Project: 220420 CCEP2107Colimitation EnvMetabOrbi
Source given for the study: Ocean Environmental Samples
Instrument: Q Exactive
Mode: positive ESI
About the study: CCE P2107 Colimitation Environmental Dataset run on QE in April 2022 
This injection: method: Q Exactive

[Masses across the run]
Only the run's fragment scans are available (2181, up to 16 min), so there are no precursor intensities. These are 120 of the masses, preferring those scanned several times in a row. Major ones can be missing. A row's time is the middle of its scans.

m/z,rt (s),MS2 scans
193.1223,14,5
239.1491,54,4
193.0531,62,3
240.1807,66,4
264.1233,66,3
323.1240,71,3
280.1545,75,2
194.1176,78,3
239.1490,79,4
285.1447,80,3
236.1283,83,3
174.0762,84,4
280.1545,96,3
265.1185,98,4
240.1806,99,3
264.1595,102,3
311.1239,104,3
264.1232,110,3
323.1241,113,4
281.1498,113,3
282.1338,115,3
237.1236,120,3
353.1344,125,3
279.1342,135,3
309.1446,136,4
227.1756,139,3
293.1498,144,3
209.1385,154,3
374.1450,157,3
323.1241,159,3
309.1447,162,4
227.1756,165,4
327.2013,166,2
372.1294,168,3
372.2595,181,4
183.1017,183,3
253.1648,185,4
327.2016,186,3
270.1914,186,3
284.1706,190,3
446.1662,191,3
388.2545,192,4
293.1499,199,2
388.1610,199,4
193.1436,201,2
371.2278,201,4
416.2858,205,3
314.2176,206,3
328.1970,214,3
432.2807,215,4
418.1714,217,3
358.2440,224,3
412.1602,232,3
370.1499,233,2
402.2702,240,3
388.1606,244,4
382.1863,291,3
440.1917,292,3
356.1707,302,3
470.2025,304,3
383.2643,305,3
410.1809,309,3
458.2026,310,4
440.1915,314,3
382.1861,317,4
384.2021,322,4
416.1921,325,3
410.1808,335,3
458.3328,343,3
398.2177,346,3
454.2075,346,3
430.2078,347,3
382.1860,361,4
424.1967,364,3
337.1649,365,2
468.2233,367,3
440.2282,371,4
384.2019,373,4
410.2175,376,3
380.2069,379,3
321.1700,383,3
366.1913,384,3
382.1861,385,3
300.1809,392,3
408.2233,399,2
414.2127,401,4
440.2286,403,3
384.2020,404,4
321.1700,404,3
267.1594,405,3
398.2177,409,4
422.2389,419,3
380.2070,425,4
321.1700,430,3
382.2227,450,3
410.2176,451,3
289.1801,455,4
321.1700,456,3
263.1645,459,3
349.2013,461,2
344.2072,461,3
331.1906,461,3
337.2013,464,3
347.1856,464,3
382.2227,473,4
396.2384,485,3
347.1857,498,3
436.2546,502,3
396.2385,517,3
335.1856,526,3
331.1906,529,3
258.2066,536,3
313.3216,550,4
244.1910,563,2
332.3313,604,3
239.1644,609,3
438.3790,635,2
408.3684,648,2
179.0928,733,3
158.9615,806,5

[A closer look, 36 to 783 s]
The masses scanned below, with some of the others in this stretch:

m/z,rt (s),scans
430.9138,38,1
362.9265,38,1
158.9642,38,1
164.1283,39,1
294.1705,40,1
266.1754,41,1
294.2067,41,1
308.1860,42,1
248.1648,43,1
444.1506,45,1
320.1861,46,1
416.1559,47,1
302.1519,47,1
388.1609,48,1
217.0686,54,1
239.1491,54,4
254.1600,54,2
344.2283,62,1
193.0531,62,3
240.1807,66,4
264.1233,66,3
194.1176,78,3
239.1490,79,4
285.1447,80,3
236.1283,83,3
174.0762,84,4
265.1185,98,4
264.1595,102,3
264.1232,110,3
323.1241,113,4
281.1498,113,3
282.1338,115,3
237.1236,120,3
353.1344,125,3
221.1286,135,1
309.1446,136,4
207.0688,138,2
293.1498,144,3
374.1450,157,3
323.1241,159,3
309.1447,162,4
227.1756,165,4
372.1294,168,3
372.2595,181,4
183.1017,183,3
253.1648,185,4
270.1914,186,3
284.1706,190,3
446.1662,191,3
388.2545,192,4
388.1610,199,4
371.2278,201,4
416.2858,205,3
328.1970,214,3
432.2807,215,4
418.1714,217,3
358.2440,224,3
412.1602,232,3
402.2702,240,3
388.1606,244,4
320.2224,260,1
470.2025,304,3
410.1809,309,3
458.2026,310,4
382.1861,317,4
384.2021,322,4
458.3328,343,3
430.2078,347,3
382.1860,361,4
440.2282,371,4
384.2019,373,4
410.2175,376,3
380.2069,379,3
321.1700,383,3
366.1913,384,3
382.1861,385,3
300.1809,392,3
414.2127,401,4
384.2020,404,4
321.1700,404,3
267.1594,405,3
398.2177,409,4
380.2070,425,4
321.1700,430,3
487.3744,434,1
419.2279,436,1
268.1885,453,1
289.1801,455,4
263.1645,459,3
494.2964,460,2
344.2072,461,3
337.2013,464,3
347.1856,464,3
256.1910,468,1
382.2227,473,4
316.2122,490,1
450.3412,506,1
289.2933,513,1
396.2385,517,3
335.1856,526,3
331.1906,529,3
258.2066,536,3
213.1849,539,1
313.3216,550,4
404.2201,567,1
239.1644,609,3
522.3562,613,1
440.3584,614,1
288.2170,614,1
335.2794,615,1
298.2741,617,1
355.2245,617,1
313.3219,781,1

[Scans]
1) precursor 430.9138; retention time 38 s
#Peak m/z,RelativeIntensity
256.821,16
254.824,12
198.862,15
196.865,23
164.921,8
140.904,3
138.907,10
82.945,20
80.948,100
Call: Reads as salt cluster ion. Estimated probability 0.80.

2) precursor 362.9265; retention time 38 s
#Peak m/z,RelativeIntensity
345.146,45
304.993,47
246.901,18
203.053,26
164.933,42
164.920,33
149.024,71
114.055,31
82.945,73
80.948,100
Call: Reads as salt cluster ion. Estimated probability 0.80.

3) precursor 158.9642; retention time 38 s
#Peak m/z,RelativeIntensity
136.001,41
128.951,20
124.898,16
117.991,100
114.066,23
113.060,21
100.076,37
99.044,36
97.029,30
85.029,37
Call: Reads as salt cluster ion. This scan alone may not settle the call. Estimated probability 0.78.

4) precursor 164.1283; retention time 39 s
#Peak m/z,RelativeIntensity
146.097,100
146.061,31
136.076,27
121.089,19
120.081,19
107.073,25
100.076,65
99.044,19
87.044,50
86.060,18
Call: Best ion formula, uncertain: C7H18NO3+. This scan alone may not settle the call.

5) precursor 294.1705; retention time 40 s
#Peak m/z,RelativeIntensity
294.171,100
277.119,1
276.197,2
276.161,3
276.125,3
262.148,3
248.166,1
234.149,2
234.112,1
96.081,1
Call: Best ion formula, uncertain: C16H24NO4+.

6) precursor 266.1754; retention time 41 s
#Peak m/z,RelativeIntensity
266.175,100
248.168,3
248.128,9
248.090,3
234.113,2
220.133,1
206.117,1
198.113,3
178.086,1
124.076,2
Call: Composition C15H24NO3+; not identified further. This scan alone may not settle the call.

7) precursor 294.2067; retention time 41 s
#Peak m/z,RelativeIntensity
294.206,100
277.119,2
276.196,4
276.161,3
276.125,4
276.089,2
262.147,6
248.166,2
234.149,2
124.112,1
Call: Best ion formula, uncertain: C17H28NO3+. This scan alone may not settle the call.

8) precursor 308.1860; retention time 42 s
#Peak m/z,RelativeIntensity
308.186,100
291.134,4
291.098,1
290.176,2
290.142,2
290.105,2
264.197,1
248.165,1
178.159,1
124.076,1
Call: Best ion formula, uncertain: C17H26NO4+. Estimated probability 0.55.
Annotated peaks: 124.076 C7H10NO+ loss of C10H16O3; 178.159 C12H20N+ loss of C5H6O4; 248.165 C15H22NO2+ loss of C2H4O2; 264.197 C16H26NO2+ loss of CO2; 290.176 C17H24NO3+ loss of H2O; 308.186 precursor

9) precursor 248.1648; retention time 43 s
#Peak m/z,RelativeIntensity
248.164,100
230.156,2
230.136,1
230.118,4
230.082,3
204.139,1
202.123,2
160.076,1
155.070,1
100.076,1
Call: Best ion formula, uncertain: C15H22NO2+.

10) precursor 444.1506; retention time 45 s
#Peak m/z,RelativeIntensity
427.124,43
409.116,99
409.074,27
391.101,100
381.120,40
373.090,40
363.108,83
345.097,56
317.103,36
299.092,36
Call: Ion C19H26NO11+, likely [M+NH4]+ of C19H22O11; structure open. Estimated probability 0.98.
Annotated peaks: 299.092 C17H15O5+; 317.103 C17H17O6+; 345.097 C18H17O7+; 363.108 C18H19O8+; 427.124 C19H23O11+ loss of NH3

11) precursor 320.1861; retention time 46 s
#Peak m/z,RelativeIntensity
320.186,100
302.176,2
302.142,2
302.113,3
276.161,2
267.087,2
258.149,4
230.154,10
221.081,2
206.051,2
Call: Best ion formula, uncertain: C18H26NO4+. Estimated probability 0.85.
Annotated peaks: 221.081 C12H13O4+ loss of C6H13N; 230.154 C15H20NO+ loss of C3H6O3; 258.149 C16H20NO2+ loss of C2H6O2; 302.176 C18H24NO3+ loss of H2O; 320.186 precursor

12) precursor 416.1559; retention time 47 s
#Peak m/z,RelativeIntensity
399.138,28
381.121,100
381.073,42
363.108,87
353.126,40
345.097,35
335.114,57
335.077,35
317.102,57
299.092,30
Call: Ion C18H26NO10+, likely [M+NH4]+ of C18H22O10; structure open. Estimated probability 0.98.
Annotated peaks: 299.092 C17H15O5+; 317.102 C17H17O6+; 335.077 C16H15O8+; 335.114 C17H19O7+; 345.097 C18H17O7+; 363.108 C18H19O8+ loss of 2 H2O + NH3

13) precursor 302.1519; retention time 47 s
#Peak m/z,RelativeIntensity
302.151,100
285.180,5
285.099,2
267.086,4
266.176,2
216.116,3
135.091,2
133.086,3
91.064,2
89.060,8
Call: Mass differences fit HCl to 266.176. By mass alone: 133.086 C6H13O3+, 89.060 C4H9O2+. Often a marker: 133.086 (polyethylene glycol unit), 89.060 (polyethylene glycol unit); isomers are possible.

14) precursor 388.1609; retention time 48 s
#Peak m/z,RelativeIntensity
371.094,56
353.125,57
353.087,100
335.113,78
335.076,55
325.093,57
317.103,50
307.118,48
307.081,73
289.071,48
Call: Ion C17H26NO9+, likely [M+NH4]+ of C17H22O9; structure open. Estimated probability 0.95.
Annotated peaks: 289.071 C15H13O6+; 307.081 C15H15O7+; 307.118 C16H19O6+; 317.103 C17H17O6+; 325.093 C15H17O8+; 335.113 C17H19O7+ loss of 2 H2O + NH3; 353.125 C17H21O8+ loss of H2O + NH3

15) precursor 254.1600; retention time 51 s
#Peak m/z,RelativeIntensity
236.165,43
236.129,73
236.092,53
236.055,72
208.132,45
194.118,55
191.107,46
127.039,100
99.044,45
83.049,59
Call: Best ion formula, uncertain: C10H24NO6+. The call may need more than this one scan.

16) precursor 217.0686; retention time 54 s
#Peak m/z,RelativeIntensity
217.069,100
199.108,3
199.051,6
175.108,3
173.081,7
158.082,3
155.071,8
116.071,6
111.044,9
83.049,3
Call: Unassigned.

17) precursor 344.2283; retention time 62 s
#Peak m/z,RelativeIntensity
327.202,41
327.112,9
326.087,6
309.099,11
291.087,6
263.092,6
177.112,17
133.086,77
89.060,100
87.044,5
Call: Likely heptaethylene glycol, OCCOCCOCCOCCOCCOCCOCCO or a close isomer (C14H30O8, [M+NH4]+). Estimated probability 0.88.
Annotated peaks: 87.044 C4H7O2+; 89.060 C4H9O2+; 133.086 C6H13O3+; 177.112 C8H17O4+; 327.202 C14H31O8+ loss of NH3
Possible structures for C14H30O8 [M+NH4]+ (probability): heptaethylene glycol, OCCOCCOCCOCCOCCOCCOCCO: 0.14; other: 0.86

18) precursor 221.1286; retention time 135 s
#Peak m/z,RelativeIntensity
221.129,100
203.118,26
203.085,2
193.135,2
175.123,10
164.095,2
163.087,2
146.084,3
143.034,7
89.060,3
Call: Ion C12H17N2O2+, likely [M+H]+ of C12H16N2O2; structure open. Estimated probability 0.73.
Annotated peaks: 146.084 C9H10N2+•; 163.087 C9H11N2O+ loss of C3H6O; 175.123 C11H15N2+ loss of CH2O2; 193.135 C11H17N2O+ loss of CO; 203.118 C12H15N2O+ loss of H2O; 221.129 precursor

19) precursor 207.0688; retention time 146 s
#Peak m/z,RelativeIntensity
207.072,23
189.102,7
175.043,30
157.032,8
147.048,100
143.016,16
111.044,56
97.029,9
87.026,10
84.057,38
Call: Ion C8H15O4S+, likely [M+H]+ of C8H14O4S; structure open. Estimated probability 0.88.
Annotated peaks: 87.026 C4H7S+ loss of C4H8O4; 97.029 C5H5O2+; 111.044 C6H7O2+; 143.016 C6H7O2S+; 147.048 C6H11O2S+ loss of C2H4O2; 157.032 C7H9O2S+; 175.043 C7H11O3S+ loss of CH4O

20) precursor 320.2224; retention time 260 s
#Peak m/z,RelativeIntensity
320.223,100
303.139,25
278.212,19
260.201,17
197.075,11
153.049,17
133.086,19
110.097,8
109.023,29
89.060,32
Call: Ion C19H30NO3+, likely [M+H]+ of C19H29NO3; structure open. Estimated probability 0.84.
Annotated peaks: 110.097 C7H12N+; 260.201 C17H26NO+ loss of C2H4O2; 278.212 C17H28NO2+ loss of C2H2O; 320.223 precursor

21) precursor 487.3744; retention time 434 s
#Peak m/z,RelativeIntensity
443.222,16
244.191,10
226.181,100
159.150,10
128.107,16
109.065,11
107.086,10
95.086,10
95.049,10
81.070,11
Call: Best ion formula, uncertain: C26H51N2O6+. Estimated probability 0.72.
Annotated peaks: 81.070 C6H9+; 95.049 C6H7O+; 95.086 C7H11+; 107.086 C8H11+; 109.065 C7H9O+; 128.107 C7H14NO+; 159.150 C8H19N2O+; 226.181 C13H24NO2+; 244.191 C13H26NO3+

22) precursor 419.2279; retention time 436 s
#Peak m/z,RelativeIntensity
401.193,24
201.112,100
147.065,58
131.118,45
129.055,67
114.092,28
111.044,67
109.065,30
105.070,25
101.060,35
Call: Tentatively (AA-BD)2 linear, O=C(O)CCCCC(=O)OCCCCOC(=O)CCCCC(=O)OCCCCO or a related isomer (C20H34O9, [M+H]+). This ion alone may not settle the call. Estimated probability 0.52.
Annotated peaks: 101.060 C5H9O2+; 105.070 C8H9+; 109.065 C7H9O+; 111.044 C6H7O2+; 129.055 C6H9O3+; 147.065 C6H11O4+; 201.112 C10H17O4+

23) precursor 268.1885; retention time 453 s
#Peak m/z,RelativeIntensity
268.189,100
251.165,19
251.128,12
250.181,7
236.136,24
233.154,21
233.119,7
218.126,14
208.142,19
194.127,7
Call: No confident match or formula.

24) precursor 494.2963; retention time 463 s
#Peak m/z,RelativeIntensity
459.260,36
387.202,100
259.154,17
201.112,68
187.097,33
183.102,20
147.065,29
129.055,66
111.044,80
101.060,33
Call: Ion C23H44NO10+, likely [M+NH4]+ of C23H40O10; structure open. Estimated probability 0.96.
Annotated peaks: 101.060 C5H9O2+; 111.044 C6H7O2+; 129.055 C6H9O3+; 147.065 C6H11O4+; 183.102 C10H15O3+; 187.097 C9H15O4+; 201.112 C10H17O4+; 259.154 C13H23O5+; 459.260 C23H39O9+ loss of H2O + NH3

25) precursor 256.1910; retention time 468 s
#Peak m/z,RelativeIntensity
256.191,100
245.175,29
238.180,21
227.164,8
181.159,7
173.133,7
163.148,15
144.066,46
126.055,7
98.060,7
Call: Ion C14H26NO3+, likely [M+H]+ of C14H25NO3; structure open. Estimated probability 0.82.
Annotated peaks: 98.060 C5H8NO+ loss of C9H18O2; 126.055 C6H8NO2+ loss of C8H18O; 144.066 C6H10NO3+ loss of C8H16; 163.148 C12H19+ loss of C2H7NO3; 173.133 C13H17+; 181.159 C12H21O+ loss of C2H5NO2; 227.164 C13H23O3+ loss of CH3N; 238.180 C14H24NO2+ loss of H2O; 256.191 precursor
Possible structures for C14H25NO3 [M+H]+ (probability): 1-(2-ethylhexyl)-6-oxopiperidine-3-carboxylic acid, CCCCC(CC)CN1CC(C(=O)O)CCC1=O: 0.37; 1-octan-2-yl-6-oxopiperidine-3-carboxylic acid, CCCCCCC(C)N1CC(C(=O)O)CCC1=O: 0.05; 1-octyl-6-oxopiperidine-3-carboxylic acid, CCCCCCCCN1CC(C(=O)O)CCC1=O: 0.04; other: 0.54

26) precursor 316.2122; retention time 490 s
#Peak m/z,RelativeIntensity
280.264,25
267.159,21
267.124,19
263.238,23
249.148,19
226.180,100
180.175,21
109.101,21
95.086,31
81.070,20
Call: Best ion formula, uncertain: C16H30NO5+. Estimated probability 0.80.
Annotated peaks: 81.070 C6H9+; 95.086 C7H11+; 109.101 C8H13+; 180.175 C12H22N+ loss of C4H8O5; 226.180 C13H24NO2+ loss of C3H6O3; 267.159 C15H23O4+

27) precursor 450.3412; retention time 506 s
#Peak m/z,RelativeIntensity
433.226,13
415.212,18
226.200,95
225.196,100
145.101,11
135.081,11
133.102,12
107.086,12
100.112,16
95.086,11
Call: By mass alone: 145.101 C11H13+, 135.081 C9H11O+, 133.102 C10H13+, 107.086 C8H11+, 100.112 C6H14N+, 95.086 C7H11+.

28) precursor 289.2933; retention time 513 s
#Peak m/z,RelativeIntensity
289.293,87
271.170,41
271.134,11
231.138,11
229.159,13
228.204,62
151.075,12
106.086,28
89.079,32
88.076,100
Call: By mass alone: 88.076 C4H10NO+.

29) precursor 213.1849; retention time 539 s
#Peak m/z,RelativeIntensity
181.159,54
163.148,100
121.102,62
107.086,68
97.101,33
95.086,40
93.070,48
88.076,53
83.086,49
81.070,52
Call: Best ion formula, uncertain: C13H25O2+. The call may need more than this one scan. Estimated probability 0.73.
Annotated peaks: 81.070 C6H9+ loss of C7H16O2; 83.086 C6H11+ loss of C7H14O2; 93.070 C7H9+; 95.086 C7H11+ loss of C6H14O2; 97.101 C7H13+ loss of C6H12O2; 107.086 C8H11+; 163.148 C12H19+; 181.159 C12H21O+ loss of CH4O

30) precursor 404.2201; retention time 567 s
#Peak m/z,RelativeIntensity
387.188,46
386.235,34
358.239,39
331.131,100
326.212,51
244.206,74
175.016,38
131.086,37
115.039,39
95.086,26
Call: By mass alone: 131.086 C10H11+, 115.039 C5H7O3+, 95.086 C7H11+.

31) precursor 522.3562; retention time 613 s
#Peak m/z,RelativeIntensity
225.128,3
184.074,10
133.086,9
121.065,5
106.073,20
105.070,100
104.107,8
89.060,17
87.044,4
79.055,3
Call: Composition C26H53NO7P+; not identified further. Estimated probability 0.97. Likely class: Glycerophospholipids. This scan alone may not settle the call.
Annotated peaks: 87.044 C4H7O2+; 104.107 C5H14NO+; 105.070 C8H9+; 121.065 C8H9O+; 184.074 C5H15NO4P+

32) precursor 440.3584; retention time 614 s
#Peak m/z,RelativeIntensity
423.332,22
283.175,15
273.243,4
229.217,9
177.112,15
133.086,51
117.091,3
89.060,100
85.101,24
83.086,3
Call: Ion C22H50NO7+, likely [M+NH4]+ of C22H46O7; structure open. Estimated probability 1.00. Likely class: Organooxygen compounds.
Annotated peaks: 85.101 C6H13+; 89.060 C4H9O2+; 133.086 C6H13O3+; 177.112 C8H17O4+; 229.217 C14H29O2+; 283.175 C12H27O7+ loss of C10H23N; 423.332 C22H47O7+ loss of NH3
Possible structures for C22H46O7 [M+NH4]+ (probability): CCCCCCCCCCOCCOCCOCCOCCOCCOCCO: 0.45; CC(C)CCCCCCCOCCOCCOCCOCCOCCOCCO: 0.06; other: 0.49

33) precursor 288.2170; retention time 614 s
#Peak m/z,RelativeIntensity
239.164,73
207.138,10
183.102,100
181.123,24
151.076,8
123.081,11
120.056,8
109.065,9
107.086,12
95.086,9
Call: By mass alone: 120.056 C6H6N3+, 95.086 C7H11+. Formula candidates: C15H30NO4+, score 0.34.

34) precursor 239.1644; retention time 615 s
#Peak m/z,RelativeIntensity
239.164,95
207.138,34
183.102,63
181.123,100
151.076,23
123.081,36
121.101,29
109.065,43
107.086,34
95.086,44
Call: Composition C14H23O3+; not identified further. Estimated probability 1.00.
Annotated peaks: 95.086 C7H11+ loss of C7H12O3; 107.086 C8H11+ loss of C6H12O3; 109.065 C7H9O+ loss of C7H14O2; 121.101 C9H13+ loss of C5H10O3; 123.081 C8H11O+ loss of C6H12O2; 151.076 C9H11O2+ loss of C5H12O; 181.123 C11H17O2+ loss of C3H6O; 183.102 C10H15O3+ loss of C4H8; 207.138 C13H19O2+ loss of CH4O; 239.164 precursor

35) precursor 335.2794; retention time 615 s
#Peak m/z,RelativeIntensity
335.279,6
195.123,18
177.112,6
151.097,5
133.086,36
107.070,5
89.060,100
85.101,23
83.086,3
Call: Composition C18H39O5+; not identified further. Estimated probability 1.00. Likely class: Organooxygen compounds.
Annotated peaks: 85.101 C6H13+; 107.070 C4H11O3+; 151.097 C6H15O4+ loss of C12H24O; 195.123 C8H19O5+ loss of C10H20; 335.279 precursor

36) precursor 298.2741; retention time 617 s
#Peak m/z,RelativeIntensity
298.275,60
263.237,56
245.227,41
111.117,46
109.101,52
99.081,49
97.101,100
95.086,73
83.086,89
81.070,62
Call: Composition C18H36NO2+; not identified further. Estimated probability 1.00. Likely class: Fatty Acyls.
Annotated peaks: 81.070 C6H9+; 83.086 C6H11+; 95.086 C7H11+; 97.101 C7H13+; 99.081 C6H11O+ loss of C12H25NO; 109.101 C8H13+ loss of C10H23NO2; 111.117 C8H15+ loss of C10H21NO2; 245.227 C18H29+ loss of 2 H2O + NH3; 263.237 C18H31O+ loss of H2O + NH3; 298.275 precursor

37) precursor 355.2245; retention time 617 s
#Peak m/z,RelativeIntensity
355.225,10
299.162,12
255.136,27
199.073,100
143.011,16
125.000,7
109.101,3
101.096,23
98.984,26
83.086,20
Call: Ion C16H36O6P+, likely [M+H]+ of C16H35O6P; structure open. Estimated probability 0.99. Likely class: Organic phosphoric acids and derivatives.
Annotated peaks: 83.086 C6H11+; 98.984 H4O4P+; 101.096 C6H13O+; 125.000 C2H6O4P+; 143.011 C2H8O5P+; 199.073 C6H16O5P+ loss of C10H20O; 255.136 C10H24O5P+ loss of C6H12O; 299.162 C12H28O6P+ loss of C4H8; 355.225 precursor
Possible structures for C16H35O6P [M+H]+ (probability): CCCCOCCOP(=O)(OCCCC)OCCOCCCC (in silico): 0.22; other: 0.78

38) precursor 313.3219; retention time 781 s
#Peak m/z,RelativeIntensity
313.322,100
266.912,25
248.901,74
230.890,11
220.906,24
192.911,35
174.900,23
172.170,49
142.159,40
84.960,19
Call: Ion C19H41N2O+, likely [M+H]+ of C19H40N2O; structure open. Some main peaks are unassigned, so the spectrum may be mixed.

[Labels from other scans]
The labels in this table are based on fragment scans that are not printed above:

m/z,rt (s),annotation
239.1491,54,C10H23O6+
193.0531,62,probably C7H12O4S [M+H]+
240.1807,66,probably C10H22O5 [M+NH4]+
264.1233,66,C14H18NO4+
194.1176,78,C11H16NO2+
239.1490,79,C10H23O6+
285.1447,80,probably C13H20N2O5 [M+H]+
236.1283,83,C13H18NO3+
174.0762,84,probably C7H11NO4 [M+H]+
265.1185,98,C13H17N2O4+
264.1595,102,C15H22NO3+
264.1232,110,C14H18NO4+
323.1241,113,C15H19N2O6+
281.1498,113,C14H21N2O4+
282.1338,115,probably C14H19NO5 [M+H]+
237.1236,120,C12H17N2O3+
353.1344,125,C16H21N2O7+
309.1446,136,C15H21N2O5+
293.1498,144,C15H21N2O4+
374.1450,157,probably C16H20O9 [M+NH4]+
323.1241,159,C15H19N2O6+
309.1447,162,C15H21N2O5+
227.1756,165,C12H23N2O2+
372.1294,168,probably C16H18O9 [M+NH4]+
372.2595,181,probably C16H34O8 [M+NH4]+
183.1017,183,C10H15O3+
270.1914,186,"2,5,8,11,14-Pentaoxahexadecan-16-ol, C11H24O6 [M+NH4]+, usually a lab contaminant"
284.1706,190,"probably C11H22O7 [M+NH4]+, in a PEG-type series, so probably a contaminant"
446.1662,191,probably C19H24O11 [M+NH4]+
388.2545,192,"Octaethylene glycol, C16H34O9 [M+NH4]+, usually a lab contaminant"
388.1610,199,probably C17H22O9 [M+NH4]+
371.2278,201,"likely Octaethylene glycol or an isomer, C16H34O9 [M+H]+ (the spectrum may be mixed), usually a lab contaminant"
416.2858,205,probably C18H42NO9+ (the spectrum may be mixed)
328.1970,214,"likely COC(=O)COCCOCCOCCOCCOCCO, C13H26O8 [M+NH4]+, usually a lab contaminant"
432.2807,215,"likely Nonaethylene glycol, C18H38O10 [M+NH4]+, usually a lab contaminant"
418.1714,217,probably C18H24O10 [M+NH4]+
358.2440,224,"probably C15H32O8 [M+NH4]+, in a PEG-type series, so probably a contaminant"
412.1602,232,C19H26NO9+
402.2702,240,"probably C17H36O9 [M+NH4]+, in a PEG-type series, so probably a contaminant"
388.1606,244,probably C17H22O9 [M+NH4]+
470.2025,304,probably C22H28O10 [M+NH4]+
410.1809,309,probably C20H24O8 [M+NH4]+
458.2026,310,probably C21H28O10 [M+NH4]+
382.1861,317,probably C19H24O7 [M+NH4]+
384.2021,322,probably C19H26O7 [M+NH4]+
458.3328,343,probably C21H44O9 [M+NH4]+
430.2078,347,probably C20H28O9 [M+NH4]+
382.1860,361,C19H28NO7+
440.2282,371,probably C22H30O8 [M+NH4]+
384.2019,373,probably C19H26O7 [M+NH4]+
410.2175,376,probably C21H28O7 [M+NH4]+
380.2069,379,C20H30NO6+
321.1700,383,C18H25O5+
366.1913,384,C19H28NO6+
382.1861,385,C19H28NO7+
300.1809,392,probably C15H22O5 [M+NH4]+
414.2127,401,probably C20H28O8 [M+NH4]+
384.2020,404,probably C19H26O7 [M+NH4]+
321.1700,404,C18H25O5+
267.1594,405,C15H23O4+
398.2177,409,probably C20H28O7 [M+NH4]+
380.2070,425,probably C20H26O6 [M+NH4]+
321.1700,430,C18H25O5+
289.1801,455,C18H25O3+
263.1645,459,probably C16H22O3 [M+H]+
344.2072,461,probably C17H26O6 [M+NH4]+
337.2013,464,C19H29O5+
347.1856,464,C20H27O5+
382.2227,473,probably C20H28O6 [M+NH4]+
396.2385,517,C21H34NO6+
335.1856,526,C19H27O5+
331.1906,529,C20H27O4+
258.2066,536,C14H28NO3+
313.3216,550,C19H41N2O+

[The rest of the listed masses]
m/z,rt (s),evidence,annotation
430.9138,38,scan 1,probably a salt cluster ion
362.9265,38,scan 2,probably a salt cluster ion
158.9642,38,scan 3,probably a salt cluster ion
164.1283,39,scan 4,tentatively C7H18NO3+
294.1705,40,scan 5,tentatively C16H24NO4+
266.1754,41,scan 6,probably C15H24NO3+
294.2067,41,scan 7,tentatively C17H28NO3+
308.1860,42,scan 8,tentatively C17H26NO4+
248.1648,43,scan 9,tentatively C15H22NO2+
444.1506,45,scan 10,probably C19H22O11 [M+NH4]+
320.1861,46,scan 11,tentatively C18H26NO4+
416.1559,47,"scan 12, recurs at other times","probably C18H22O10 [M+NH4]+ (perhaps background, or a peak's tail)"
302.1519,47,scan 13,no label
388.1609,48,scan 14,probably C17H22O9 [M+NH4]+
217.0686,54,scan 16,no label
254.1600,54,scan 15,tentatively C10H24NO6+
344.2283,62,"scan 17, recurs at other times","likely heptaethylene glycol or an isomer, C14H30O8 [M+NH4]+, usually a lab contaminant (perhaps background, or a peak's tail)"
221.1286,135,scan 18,probably C12H16N2O2 [M+H]+
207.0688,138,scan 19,probably C8H14O4S [M+H]+
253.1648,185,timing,"probably [M+H]+ of the molecule that gives 270.1914 (2,5,8,11,14-Pentaoxahexadecan-16-ol), usually a lab contaminant"
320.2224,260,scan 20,probably C19H29NO3 [M+H]+
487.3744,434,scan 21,tentatively C26H51N2O6+
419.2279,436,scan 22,"tentatively (AA-BD)2 linear or an isomer, C20H34O9 [M+H]+, usually a lab contaminant"
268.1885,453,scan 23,no label
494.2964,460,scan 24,probably C23H40O10 [M+NH4]+
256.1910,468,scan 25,probably C14H25NO3 [M+H]+
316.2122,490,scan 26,tentatively C16H30NO5+
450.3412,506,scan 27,no label
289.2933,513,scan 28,no label
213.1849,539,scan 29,tentatively C13H25O2+
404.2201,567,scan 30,no label
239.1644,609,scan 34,C14H23O3+
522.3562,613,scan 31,probably C26H53NO7P+
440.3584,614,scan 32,probably C22H46O7 [M+NH4]+
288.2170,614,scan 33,no label
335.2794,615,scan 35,C18H39O5+
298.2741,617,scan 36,C18H36NO2+
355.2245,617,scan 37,probably C16H35O6P [M+H]+
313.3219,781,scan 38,probably C19H40N2O [M+H]+ (the spectrum may be mixed)

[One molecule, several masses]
- At 186 s, 2 masses probably come from one molecule, 2,5,8,11,14-Pentaoxahexadecan-16-ol (C11H24O6), usually a lab contaminant: 270.1914 [M+NH4]+ and 253.1648 [M+H]+.